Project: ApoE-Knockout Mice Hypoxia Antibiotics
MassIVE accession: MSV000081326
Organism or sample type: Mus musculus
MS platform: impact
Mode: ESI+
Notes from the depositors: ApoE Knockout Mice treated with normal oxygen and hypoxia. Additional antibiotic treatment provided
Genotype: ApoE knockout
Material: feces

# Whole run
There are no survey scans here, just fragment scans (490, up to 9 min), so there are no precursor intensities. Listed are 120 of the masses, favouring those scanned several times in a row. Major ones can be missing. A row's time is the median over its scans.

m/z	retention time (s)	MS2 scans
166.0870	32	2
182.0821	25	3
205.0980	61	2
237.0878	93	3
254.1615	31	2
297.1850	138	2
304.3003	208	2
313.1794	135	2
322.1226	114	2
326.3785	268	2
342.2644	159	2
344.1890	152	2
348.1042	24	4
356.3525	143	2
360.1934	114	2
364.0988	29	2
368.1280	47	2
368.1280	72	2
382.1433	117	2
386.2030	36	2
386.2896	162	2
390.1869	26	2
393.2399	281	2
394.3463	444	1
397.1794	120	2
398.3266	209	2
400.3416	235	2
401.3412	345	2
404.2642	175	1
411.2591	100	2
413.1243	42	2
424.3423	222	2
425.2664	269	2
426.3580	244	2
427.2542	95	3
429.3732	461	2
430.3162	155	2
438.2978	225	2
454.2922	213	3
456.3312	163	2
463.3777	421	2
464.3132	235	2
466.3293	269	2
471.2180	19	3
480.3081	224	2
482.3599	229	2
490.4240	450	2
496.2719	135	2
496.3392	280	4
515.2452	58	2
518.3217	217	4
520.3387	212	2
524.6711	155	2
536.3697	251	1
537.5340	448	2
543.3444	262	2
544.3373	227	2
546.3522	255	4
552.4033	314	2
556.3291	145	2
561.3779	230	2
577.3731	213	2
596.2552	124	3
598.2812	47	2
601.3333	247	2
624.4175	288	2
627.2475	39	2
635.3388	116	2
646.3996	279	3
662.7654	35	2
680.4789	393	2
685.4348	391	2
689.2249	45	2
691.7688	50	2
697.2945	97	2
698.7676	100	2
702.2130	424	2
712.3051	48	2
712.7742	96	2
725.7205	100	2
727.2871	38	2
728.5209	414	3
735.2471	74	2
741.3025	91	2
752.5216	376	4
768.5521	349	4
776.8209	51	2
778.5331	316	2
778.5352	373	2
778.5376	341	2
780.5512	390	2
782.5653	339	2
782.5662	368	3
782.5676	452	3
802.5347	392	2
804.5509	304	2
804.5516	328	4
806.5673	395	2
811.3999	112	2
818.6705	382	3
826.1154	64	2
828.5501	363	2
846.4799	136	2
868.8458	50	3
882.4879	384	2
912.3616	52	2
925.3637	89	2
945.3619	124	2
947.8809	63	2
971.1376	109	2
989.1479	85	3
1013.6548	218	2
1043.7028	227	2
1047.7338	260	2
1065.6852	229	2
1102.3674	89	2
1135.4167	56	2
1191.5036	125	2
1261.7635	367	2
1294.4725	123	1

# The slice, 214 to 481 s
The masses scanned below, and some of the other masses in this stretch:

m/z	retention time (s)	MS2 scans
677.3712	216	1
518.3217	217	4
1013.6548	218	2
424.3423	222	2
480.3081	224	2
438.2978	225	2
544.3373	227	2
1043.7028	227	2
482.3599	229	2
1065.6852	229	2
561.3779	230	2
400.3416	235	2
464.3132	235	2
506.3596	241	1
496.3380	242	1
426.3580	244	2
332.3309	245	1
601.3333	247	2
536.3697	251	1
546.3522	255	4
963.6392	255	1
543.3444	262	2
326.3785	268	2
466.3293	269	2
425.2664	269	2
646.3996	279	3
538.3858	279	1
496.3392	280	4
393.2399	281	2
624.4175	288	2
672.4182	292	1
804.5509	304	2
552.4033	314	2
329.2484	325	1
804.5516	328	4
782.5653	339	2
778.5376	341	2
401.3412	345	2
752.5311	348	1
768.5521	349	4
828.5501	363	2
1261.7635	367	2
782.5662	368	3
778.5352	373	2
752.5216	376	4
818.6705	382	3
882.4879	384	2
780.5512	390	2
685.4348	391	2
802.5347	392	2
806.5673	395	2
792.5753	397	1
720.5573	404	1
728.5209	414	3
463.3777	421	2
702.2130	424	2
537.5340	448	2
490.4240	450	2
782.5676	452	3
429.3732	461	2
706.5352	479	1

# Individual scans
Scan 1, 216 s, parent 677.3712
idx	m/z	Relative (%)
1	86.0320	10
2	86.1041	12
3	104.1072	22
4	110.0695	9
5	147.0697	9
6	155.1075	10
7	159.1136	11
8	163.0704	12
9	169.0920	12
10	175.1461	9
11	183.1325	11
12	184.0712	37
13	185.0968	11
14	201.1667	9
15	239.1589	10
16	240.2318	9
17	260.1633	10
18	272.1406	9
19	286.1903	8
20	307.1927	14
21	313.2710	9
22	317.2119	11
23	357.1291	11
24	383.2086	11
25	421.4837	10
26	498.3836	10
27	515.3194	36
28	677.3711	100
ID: Losses from the precursor: C6H10O5 to 515.3194. By mass alone: 104.1072 C5H14NO+. Possible markers: 104.1072 (choline). No confident formula. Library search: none.

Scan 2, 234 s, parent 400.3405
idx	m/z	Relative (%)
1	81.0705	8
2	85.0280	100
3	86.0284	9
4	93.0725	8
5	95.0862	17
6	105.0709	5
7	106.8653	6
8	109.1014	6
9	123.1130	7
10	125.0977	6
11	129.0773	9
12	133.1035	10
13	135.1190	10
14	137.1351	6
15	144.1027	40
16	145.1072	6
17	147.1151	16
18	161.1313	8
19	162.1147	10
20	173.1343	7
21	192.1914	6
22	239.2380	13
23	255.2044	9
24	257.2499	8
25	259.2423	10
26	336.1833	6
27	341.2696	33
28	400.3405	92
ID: Level 3: CAR 16:0 | C23H45NO4 | [M+H]+.
Annotated peaks:
  400.3405 C23H46NO4+ precursor
  341.2696 C20H37O4+
  257.2499 C16H33O2+
  239.2380 C16H31O+
  173.1343 C13H17+
  161.1313 C12H17+
  147.1151 C11H15+
  144.1027 C7H14NO2+
  125.0977 C8H13O+
  109.1014 C8H13+
  105.0709 C8H9+
  95.0862 C7H11+
  85.0280 C4H5O2+
  81.0705 C6H9+

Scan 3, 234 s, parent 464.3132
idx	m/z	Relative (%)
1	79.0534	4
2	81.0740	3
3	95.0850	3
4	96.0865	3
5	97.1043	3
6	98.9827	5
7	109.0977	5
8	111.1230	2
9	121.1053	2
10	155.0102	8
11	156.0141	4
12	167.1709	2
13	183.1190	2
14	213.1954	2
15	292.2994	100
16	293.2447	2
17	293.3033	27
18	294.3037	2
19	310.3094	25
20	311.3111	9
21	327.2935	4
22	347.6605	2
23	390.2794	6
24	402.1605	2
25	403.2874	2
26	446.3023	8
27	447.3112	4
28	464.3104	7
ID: Ion C23H47NO6P+, likely [M+H]+ of C23H46NO6P; structure open. Likely class: Glycerophospholipids.
Annotated peaks:
  464.3104 C23H47NO6P+ precursor
  446.3023 C23H45NO5P+
  390.2794 C20H41NO4P+
  310.3094 C20H40NO+
  292.2994 C20H38N+
  155.0102 C3H8O5P+
  98.9827 H4O4P+
  79.0534 C6H7+
Ranked candidates for C23H46NO6P [M+H]+:
  CCCCCC=CCC=CCCCCCCCCNCCOP(=O)(O)OCC(O)CO (in silico) (14%)
  not listed (86%)

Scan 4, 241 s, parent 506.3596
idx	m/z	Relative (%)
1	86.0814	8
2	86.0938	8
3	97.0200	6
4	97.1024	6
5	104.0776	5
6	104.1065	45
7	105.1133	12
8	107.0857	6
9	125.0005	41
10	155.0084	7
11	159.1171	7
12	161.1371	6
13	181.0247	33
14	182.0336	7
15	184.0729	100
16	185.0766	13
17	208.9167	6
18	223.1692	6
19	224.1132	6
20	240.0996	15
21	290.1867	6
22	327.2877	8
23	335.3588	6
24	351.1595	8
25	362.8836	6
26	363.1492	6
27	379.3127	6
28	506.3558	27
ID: [M+H]+ of LPC O-18:2, C26H52NO6P.
Annotated peaks:
  506.3558 C26H53NO6P+ precursor
  327.2877 C20H39O3+
  290.1867 C14H29NO3P+
  223.1692 C14H23O2+
  184.0729 C5H15NO4P+
  181.0247 C5H10O5P+
  159.1171 C12H15+
  155.0084 C3H8O5P+
  125.0005 C2H6O4P+
  107.0857 C8H11+
  104.1065 C5H14NO+
  97.1024 C7H13+

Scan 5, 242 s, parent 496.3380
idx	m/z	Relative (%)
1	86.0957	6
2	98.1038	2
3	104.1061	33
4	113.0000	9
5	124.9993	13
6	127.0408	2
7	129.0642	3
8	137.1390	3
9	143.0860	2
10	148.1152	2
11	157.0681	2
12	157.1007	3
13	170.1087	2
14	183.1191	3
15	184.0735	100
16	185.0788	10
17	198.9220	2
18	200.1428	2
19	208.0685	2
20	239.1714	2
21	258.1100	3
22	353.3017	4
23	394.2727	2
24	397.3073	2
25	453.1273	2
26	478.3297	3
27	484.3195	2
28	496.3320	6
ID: [M+H]+ of LPC 16:0, C24H50NO7P (rule-based lipid annotation). The spectrum gives chain length, not branching or attachment site.
Annotated peaks:
  124.9993 C2H6O4P+
  113.0000 CH6O4P+
  104.1061 C5H14NO+
  86.0957 C5H12N+

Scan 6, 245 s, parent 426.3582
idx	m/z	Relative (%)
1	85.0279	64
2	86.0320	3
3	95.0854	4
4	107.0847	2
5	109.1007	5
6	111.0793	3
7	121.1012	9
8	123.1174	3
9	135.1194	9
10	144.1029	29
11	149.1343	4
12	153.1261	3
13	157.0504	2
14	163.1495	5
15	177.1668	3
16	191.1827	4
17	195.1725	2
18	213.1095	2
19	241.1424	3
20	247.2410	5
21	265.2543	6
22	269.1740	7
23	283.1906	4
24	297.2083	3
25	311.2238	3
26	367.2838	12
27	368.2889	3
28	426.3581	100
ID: Lipid: CAR 18:1 (C25H47NO4, [M+H]+). The chain is known only by its carbons and double bonds.
Annotated peaks:
  426.3581 C25H48NO4+ precursor
  367.2838 C22H39O4+
  311.2238 C18H31O4+
  297.2083 C17H29O4+
  283.1906 C16H27O4+
  269.1740 C15H25O4+
  265.2543 C18H33O+
  247.2410 C18H31+
  241.1424 C13H21O4+
  163.1495 C12H19+
  153.1261 C10H17O+
  144.1029 C7H14NO2+
  123.1174 C9H15+
  121.1012 C9H13+
  111.0793 C7H11O+
  109.1007 C8H13+
  95.0854 C7H11+
  85.0279 C4H5O2+

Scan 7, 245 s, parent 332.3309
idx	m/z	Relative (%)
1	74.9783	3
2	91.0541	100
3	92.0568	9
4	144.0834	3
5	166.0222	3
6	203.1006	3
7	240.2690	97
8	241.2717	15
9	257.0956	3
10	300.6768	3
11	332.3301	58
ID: Benzyl-dimethyl-tetradecylammonium, CCCCCCCCCCCCCC[N+](C)(C)Cc1ccccc1 or a close isomer (C23H42N, [M]+).
Annotated peaks:
  332.3301 C23H42N+ precursor
  240.2690 C16H34N+
  91.0541 C7H7+

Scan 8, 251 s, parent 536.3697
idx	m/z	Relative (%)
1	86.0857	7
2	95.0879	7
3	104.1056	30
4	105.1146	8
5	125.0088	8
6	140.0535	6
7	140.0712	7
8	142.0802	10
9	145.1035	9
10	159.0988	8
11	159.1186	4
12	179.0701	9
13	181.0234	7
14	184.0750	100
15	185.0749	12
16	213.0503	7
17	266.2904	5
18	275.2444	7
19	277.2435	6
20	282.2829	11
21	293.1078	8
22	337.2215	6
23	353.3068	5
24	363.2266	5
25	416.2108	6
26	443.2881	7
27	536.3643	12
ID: Fragments are those of a lysophosphatidylcholine. Mass fits LPC 19:1, C27H54NO7P, as [M+H]+. Double-bond position and branching are not determined.
Annotated peaks:
  536.3643 C27H55NO7P+ precursor
  363.2266 C18H36O5P+
  353.3068 C22H41O3+
  213.0503 C6H14O6P+
  179.0701 C10H11O3+
  140.0712 C7H10NO2+
  104.1056 C5H14NO+

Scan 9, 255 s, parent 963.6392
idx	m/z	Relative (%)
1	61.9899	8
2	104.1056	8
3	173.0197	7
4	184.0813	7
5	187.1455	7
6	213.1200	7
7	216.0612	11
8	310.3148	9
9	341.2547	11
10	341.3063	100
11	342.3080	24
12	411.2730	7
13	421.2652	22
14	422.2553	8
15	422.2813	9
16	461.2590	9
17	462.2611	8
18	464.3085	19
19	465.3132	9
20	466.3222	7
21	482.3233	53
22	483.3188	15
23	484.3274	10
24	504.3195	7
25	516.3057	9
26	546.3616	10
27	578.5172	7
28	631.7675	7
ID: Ion formula C46H97N2O14P2+; adduct and structure open.
Annotated peaks:
  216.0612 C5H15NO6P+
  187.1455 C9H19N2O2+
  184.0813 C5H14NO6+
  104.1056 C5H14NO+

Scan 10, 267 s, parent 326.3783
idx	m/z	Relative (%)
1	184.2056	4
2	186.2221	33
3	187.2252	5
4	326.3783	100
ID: Didecyl-dimethylammonium, CCCCCCCCCC[N+](C)(C)CCCCCCCCCC or a close isomer (C22H48N, [M]+). Likely class: Organonitrogen compounds.
Annotated peaks:
  326.3783 C22H48N+ precursor
  186.2221 C12H28N+
  184.2056 C12H26N+
Ranked candidates for C22H48N [M]+:
  Didecyl-dimethylammonium, CCCCCCCCCC[N+](C)(C)CCCCCCCCCC (48%)
  not listed (52%)

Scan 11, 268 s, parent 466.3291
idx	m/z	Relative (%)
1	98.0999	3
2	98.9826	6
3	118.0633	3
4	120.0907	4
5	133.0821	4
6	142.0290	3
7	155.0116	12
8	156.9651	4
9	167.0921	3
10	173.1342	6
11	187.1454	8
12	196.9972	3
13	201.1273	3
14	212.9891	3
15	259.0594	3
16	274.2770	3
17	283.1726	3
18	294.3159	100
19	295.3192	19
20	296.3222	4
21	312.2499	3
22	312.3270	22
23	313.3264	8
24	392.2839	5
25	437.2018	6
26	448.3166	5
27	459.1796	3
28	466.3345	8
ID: Ion C23H49NO6P+, likely [M+H]+ of C23H48NO6P; structure open. Likely class: Glycerophospholipids.
Annotated peaks:
  448.3166 C23H47NO5P+
  312.3270 C20H42NO+
  294.3159 C20H40N+
  173.1342 C13H17+
  98.9826 H4O4P+
Ranked candidates for C23H48NO6P [M+H]+:
  CCCCCCCCC=CCCCCCCCCNCCOP(=O)(O)OCC(O)CO (in silico) (9%)
  not listed (91%)

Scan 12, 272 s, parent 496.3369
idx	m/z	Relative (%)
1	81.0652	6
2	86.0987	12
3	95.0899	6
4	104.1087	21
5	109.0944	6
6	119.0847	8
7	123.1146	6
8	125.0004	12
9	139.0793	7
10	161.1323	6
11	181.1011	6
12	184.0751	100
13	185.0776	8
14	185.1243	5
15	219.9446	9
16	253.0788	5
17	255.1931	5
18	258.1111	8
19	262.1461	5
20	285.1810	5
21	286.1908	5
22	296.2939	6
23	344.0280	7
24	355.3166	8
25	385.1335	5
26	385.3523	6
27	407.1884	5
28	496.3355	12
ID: Ion formula C24H51NO7P+; adduct and structure open.
Annotated peaks:
  496.3355 C24H51NO7P+ precursor
  355.3166 C22H43O3+
  296.2939 C19H38NO+
  285.1810 C12H30O5P+
  262.1461 C15H20NO3+
  255.1931 C15H27O3+
  181.1011 C14H13+
  161.1323 C12H17+
  125.0004 C2H6O4P+
  119.0847 C9H11+
  104.1087 C5H14NO+

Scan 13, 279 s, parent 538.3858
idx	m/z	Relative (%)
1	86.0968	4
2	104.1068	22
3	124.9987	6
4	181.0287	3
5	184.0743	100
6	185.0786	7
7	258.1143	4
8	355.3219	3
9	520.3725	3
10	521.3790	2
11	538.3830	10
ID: [M+H]+ of LPC 19:0, C27H56NO7P (rule-based lipid annotation). Branching and the place of the chain on the backbone are not determined.
Annotated peaks:
  538.3830 C27H57NO7P+ precursor
  124.9987 C2H6O4P+
  104.1068 C5H14NO+
  86.0968 C5H12N+

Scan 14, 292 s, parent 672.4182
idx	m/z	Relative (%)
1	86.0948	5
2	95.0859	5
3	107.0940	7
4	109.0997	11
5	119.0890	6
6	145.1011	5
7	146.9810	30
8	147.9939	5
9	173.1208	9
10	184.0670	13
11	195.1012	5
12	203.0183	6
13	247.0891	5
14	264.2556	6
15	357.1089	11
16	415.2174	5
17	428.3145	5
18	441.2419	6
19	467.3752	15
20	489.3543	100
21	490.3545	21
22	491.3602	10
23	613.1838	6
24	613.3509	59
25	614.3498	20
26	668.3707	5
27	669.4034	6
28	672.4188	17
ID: [M+Na]+ of PC 25:1;O, C33H64NO9P.
Annotated peaks:
  672.4188 C33H64NNaO9P+ precursor
  613.3509 C30H55NaO9P+
  146.9810 C2H5NaO4P+
  145.1011 C11H13+
  95.0859 C7H11+
  86.0948 C5H12N+

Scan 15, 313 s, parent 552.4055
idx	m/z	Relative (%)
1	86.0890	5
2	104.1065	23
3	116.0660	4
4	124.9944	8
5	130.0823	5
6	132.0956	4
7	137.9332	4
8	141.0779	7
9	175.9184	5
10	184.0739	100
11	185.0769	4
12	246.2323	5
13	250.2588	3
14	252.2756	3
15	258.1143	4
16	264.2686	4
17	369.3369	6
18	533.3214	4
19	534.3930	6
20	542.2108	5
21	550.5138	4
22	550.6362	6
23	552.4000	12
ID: Lipid: LPC 20:0 (C28H58NO7P, [M+H]+).
Annotated peaks:
  552.4000 C28H59NO7P+ precursor
  534.3930 C28H57NO6P+
  369.3369 C23H45O3+
  264.2686 C18H34N+
  104.1065 C5H14NO+

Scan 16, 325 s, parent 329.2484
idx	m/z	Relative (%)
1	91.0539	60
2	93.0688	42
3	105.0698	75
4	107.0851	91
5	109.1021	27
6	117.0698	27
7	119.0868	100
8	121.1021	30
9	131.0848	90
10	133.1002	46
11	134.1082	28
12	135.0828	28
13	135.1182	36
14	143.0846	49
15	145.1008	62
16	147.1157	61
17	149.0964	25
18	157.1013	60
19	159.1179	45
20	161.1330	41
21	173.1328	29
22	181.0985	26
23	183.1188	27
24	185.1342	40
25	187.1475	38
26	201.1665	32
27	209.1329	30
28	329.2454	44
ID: Ion formula C22H33O2+; adduct and structure open.
Annotated peaks:
  329.2454 C22H33O2+ precursor
  187.1475 C14H19+
  185.1342 C14H17+
  183.1188 C14H15+
  173.1328 C13H17+
  161.1330 C12H17+
  159.1179 C12H15+
  157.1013 C12H13+
  149.0964 C10H13O+
  147.1157 C11H15+
  145.1008 C11H13+
  143.0846 C11H11+
  135.1182 C10H15+
  133.1002 C10H13+
  131.0848 C10H11+
  121.1021 C9H13+
  119.0868 C9H11+
  117.0698 C9H9+
  109.1021 C8H13+
  107.0851 C8H11+
  105.0698 C8H9+
  93.0688 C7H9+
  91.0539 C7H7+

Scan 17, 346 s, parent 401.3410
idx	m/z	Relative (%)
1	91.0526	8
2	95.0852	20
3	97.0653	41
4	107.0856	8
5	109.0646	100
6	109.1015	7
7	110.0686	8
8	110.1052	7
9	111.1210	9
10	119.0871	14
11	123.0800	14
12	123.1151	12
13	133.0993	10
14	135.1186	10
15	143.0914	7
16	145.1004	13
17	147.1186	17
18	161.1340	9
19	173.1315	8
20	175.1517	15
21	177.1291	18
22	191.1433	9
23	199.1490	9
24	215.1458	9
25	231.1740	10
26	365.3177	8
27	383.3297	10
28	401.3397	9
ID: Ion C27H45O2+, likely [M+H]+ of C27H44O2; structure open. Likely class: Steroids and steroid derivatives.
Annotated peaks:
  401.3397 C27H45O2+ precursor
  383.3297 C27H43O+
  365.3177 C27H41+
  231.1740 C16H23O+
  199.1490 C15H19+
  191.1433 C13H19O+
  177.1291 C12H17O+
  173.1315 C13H17+
  161.1340 C12H17+
  145.1004 C11H13+
  135.1186 C10H15+
  133.0993 C10H13+
  123.1151 C9H15+
  123.0800 C8H11O+
  119.0871 C9H11+
  109.1015 C8H13+
  109.0646 C7H9O+
  107.0856 C8H11+
  97.0653 C6H9O+
  95.0852 C7H11+
  91.0526 C7H7+
Ranked candidates for C27H44O2 [M+H]+:
  CC(C)CC(O)CC(C)C1CCC2C3CCC4=CC(=O)CCC4(C)C3CCC12C (23%)
  3-oxocholest-4-en-26-ol, CC(CO)CCCC(C)C1CCC2C3CCC4=CC(=O)CCC4(C)C3CCC12C (8%)
  CC(CCCC(C)(C)O)C1CCC2C3CC=C4CC(=O)CCC4(C)C3CCC12C (3%)
  not listed (66%)

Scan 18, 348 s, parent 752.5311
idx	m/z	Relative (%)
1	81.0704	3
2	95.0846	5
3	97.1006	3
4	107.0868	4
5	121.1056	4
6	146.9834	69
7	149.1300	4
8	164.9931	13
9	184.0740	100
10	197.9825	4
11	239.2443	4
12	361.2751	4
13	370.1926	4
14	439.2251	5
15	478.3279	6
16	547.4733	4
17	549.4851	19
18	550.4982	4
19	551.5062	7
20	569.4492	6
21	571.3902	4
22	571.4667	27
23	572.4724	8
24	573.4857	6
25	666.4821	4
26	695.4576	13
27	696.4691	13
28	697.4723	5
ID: A weak lead: PC 34:5, C42H74NO8P, [M+H]+. A better scan would help confirm this.
Annotated peaks:
  695.4576 C39H68O8P+
  551.5062 C35H67O4+
  547.4733 C35H63O4+
  478.3279 C24H49NO6P+
  439.2251 C23H36O6P+
  164.9931 C4H6O5P+
  146.9834 C4H4O4P+
  95.0846 C7H11+

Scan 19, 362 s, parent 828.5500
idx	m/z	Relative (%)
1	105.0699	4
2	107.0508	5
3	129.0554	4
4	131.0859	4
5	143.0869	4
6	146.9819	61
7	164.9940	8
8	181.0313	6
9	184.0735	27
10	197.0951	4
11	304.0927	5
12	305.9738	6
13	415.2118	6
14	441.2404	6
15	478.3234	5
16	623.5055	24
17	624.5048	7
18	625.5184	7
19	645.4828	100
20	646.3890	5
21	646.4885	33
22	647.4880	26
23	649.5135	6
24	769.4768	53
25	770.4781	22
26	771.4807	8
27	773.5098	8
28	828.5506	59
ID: Ion formula C46H80NNaO8P+; adduct and structure open. Likely class: Glycerophospholipids.
Annotated peaks:
  828.5506 C46H80NNaO8P+ precursor
  769.4768 C43H71NaO8P+
  305.9738 C10H6NNaO7P+
  146.9819 C2H5NaO4P+
  143.0869 C11H11+
  131.0859 C10H11+
  129.0554 C6H9O3+
  107.0508 C7H7O+
  105.0699 C8H9+

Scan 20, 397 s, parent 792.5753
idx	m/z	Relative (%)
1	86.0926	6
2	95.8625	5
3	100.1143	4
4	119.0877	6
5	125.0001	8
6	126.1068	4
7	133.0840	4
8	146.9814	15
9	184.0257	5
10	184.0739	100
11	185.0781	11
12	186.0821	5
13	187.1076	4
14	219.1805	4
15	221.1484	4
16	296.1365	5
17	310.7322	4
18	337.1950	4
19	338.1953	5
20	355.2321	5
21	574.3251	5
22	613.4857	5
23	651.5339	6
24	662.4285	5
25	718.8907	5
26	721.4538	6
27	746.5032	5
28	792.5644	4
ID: Likely the lipid PC 34:1;O2 (C42H82NO10P, [M+H]+).
Annotated peaks:
  338.1953 C18H28NO5+
  184.0257 C7H6NO5+
  125.0001 C2H6O4P+

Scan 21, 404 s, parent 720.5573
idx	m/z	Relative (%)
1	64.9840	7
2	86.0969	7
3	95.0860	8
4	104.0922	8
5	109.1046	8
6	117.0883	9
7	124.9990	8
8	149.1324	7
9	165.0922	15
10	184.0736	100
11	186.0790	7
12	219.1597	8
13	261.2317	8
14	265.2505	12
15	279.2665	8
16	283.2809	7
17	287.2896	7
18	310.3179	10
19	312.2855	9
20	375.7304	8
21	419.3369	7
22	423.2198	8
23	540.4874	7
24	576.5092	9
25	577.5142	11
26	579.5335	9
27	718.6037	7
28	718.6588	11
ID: Ion formula probably C39H79NO8P+. Likely class: Glycerophospholipids.
Annotated peaks:
  579.5335 C37H71O4+
  576.5092 C33H71NO4P+
  279.2665 C19H35O+
  265.2505 C18H33O+
  219.1597 C11H23O4+
  165.0922 C10H13O2+
  149.1324 C11H17+
  124.9990 C2H6O4P+
  95.0860 C7H11+
  86.0969 C5H12N+

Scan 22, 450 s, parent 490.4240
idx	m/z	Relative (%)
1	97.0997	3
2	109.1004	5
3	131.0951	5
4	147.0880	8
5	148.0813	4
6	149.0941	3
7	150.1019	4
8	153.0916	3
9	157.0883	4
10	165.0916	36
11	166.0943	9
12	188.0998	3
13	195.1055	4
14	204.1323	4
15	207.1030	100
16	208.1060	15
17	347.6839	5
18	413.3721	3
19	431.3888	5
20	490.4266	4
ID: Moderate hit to alpha-TOCHOPHERYL ACETATE, CC(=O)Oc1c(C)c(C)c2c(c1C)CCC(C)(CCCC(C)CCCC(C)CCCC(C)C)O2; C31H52O3 as [M+NH4]+. The formula is firmer than the structure. The spectrum does not place double bonds or branches.
Annotated peaks:
  490.4266 C31H56NO3+ precursor
  431.3888 C29H51O2+
  207.1030 C12H15O3+
  165.0916 C10H13O2+
  153.0916 C9H13O2+
  149.0941 C10H13O+
  97.0997 C7H13+

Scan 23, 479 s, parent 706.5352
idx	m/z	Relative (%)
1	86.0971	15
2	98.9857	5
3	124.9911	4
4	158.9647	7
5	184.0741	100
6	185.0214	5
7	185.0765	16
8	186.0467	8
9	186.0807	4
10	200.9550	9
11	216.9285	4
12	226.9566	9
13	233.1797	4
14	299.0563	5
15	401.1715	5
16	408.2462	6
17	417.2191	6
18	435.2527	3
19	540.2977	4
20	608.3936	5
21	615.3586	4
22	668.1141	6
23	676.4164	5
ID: phosphatidylcholine; PC 30:0; C38H76NO8P; [M+H]+. Only the total of carbons and double bonds is known.
Annotated peaks:
  408.2462 C19H39NO6P+
  98.9857 H4O4P+
  86.0971 C5H12N+

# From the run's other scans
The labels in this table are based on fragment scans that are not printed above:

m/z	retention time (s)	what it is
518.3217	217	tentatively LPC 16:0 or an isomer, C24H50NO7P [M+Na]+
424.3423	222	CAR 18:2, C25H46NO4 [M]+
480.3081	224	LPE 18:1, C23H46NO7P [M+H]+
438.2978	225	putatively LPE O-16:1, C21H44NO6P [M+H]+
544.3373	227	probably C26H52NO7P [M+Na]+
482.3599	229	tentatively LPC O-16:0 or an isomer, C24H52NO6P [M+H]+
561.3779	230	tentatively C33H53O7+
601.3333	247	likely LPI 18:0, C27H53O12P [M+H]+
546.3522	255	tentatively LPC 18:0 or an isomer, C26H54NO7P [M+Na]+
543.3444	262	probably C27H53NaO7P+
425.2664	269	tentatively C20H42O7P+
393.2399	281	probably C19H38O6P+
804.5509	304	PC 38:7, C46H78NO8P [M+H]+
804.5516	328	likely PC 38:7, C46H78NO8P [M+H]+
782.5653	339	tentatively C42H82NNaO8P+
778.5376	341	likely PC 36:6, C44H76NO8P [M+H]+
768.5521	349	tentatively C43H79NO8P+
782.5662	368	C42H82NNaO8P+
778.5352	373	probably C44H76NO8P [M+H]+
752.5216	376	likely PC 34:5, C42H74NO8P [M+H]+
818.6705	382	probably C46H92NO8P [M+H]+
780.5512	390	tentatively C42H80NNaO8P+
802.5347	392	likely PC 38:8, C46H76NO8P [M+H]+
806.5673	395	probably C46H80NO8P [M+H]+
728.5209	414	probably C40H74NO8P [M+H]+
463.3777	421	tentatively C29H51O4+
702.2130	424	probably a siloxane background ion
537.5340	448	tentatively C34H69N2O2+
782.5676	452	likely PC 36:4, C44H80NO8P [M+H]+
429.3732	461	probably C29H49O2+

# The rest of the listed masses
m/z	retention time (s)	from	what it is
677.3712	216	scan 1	unassigned
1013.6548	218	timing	probably [2M+Na]+ of the molecule that gives 518.3217 (tentatively LPC 16:0 or an isomer)
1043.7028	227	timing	probably [2M+H]+ of the molecule that gives 544.3373 (C26H52NO7P)
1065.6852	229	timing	probably [2M+Na]+ of the molecule that gives 544.3373 (C26H52NO7P)
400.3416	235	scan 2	CAR 16:0, C23H45NO4 [M+H]+
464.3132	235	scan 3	probably C23H46NO6P [M+H]+
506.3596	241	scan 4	LPC O-18:2, C26H52NO6P [M+H]+
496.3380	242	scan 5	LPC 16:0, C24H50NO7P [M+H]+
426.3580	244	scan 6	CAR 18:1, C25H47NO4 [M+H]+
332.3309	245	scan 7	Benzyl-dimethyl-tetradecylammonium or an isomer, C23H42N [M]+, usually a lab contaminant
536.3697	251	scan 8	LPC 19:1, C27H54NO7P [M+H]+
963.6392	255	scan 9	C46H97N2O14P2+
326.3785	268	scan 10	Didecyl-dimethylammonium or an isomer, C22H48N [M]+, usually a lab contaminant
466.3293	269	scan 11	probably C23H48NO6P [M+H]+
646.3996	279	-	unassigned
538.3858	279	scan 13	LPC 19:0, C27H56NO7P [M+H]+
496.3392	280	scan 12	C24H51NO7P+
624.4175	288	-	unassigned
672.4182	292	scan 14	PC 25:1;O, C33H64NO9P [M+Na]+
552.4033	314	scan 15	LPC 20:0, C28H58NO7P [M+H]+
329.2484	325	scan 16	C22H33O2+
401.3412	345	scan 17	probably C27H44O2 [M+H]+
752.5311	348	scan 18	tentatively PC 34:5, C42H74NO8P [M+H]+
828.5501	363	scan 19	C46H80NNaO8P+
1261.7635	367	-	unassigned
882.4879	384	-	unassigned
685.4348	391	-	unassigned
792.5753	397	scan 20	likely PC 34:1;O2, C42H82NO10P [M+H]+
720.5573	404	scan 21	tentatively C39H79NO8P+
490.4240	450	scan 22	tentatively alpha-TOCHOPHERYL ACETATE or an isomer, C31H52O3 [M+NH4]+
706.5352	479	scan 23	PC 30:0, C38H76NO8P [M+H]+

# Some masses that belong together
- At 217 s, 2 masses probably come from one molecule, tentatively LPC 16:0 or an isomer (C24H50NO7P): 518.3217 [M+Na]+ and 1013.6548 [2M+Na]+.
- At 227 s, 3 masses probably come from one molecule, C26H52NO7P: 544.3373 [M+Na]+, 1043.7028 [2M+H]+ and 1065.6852 [2M+Na]+.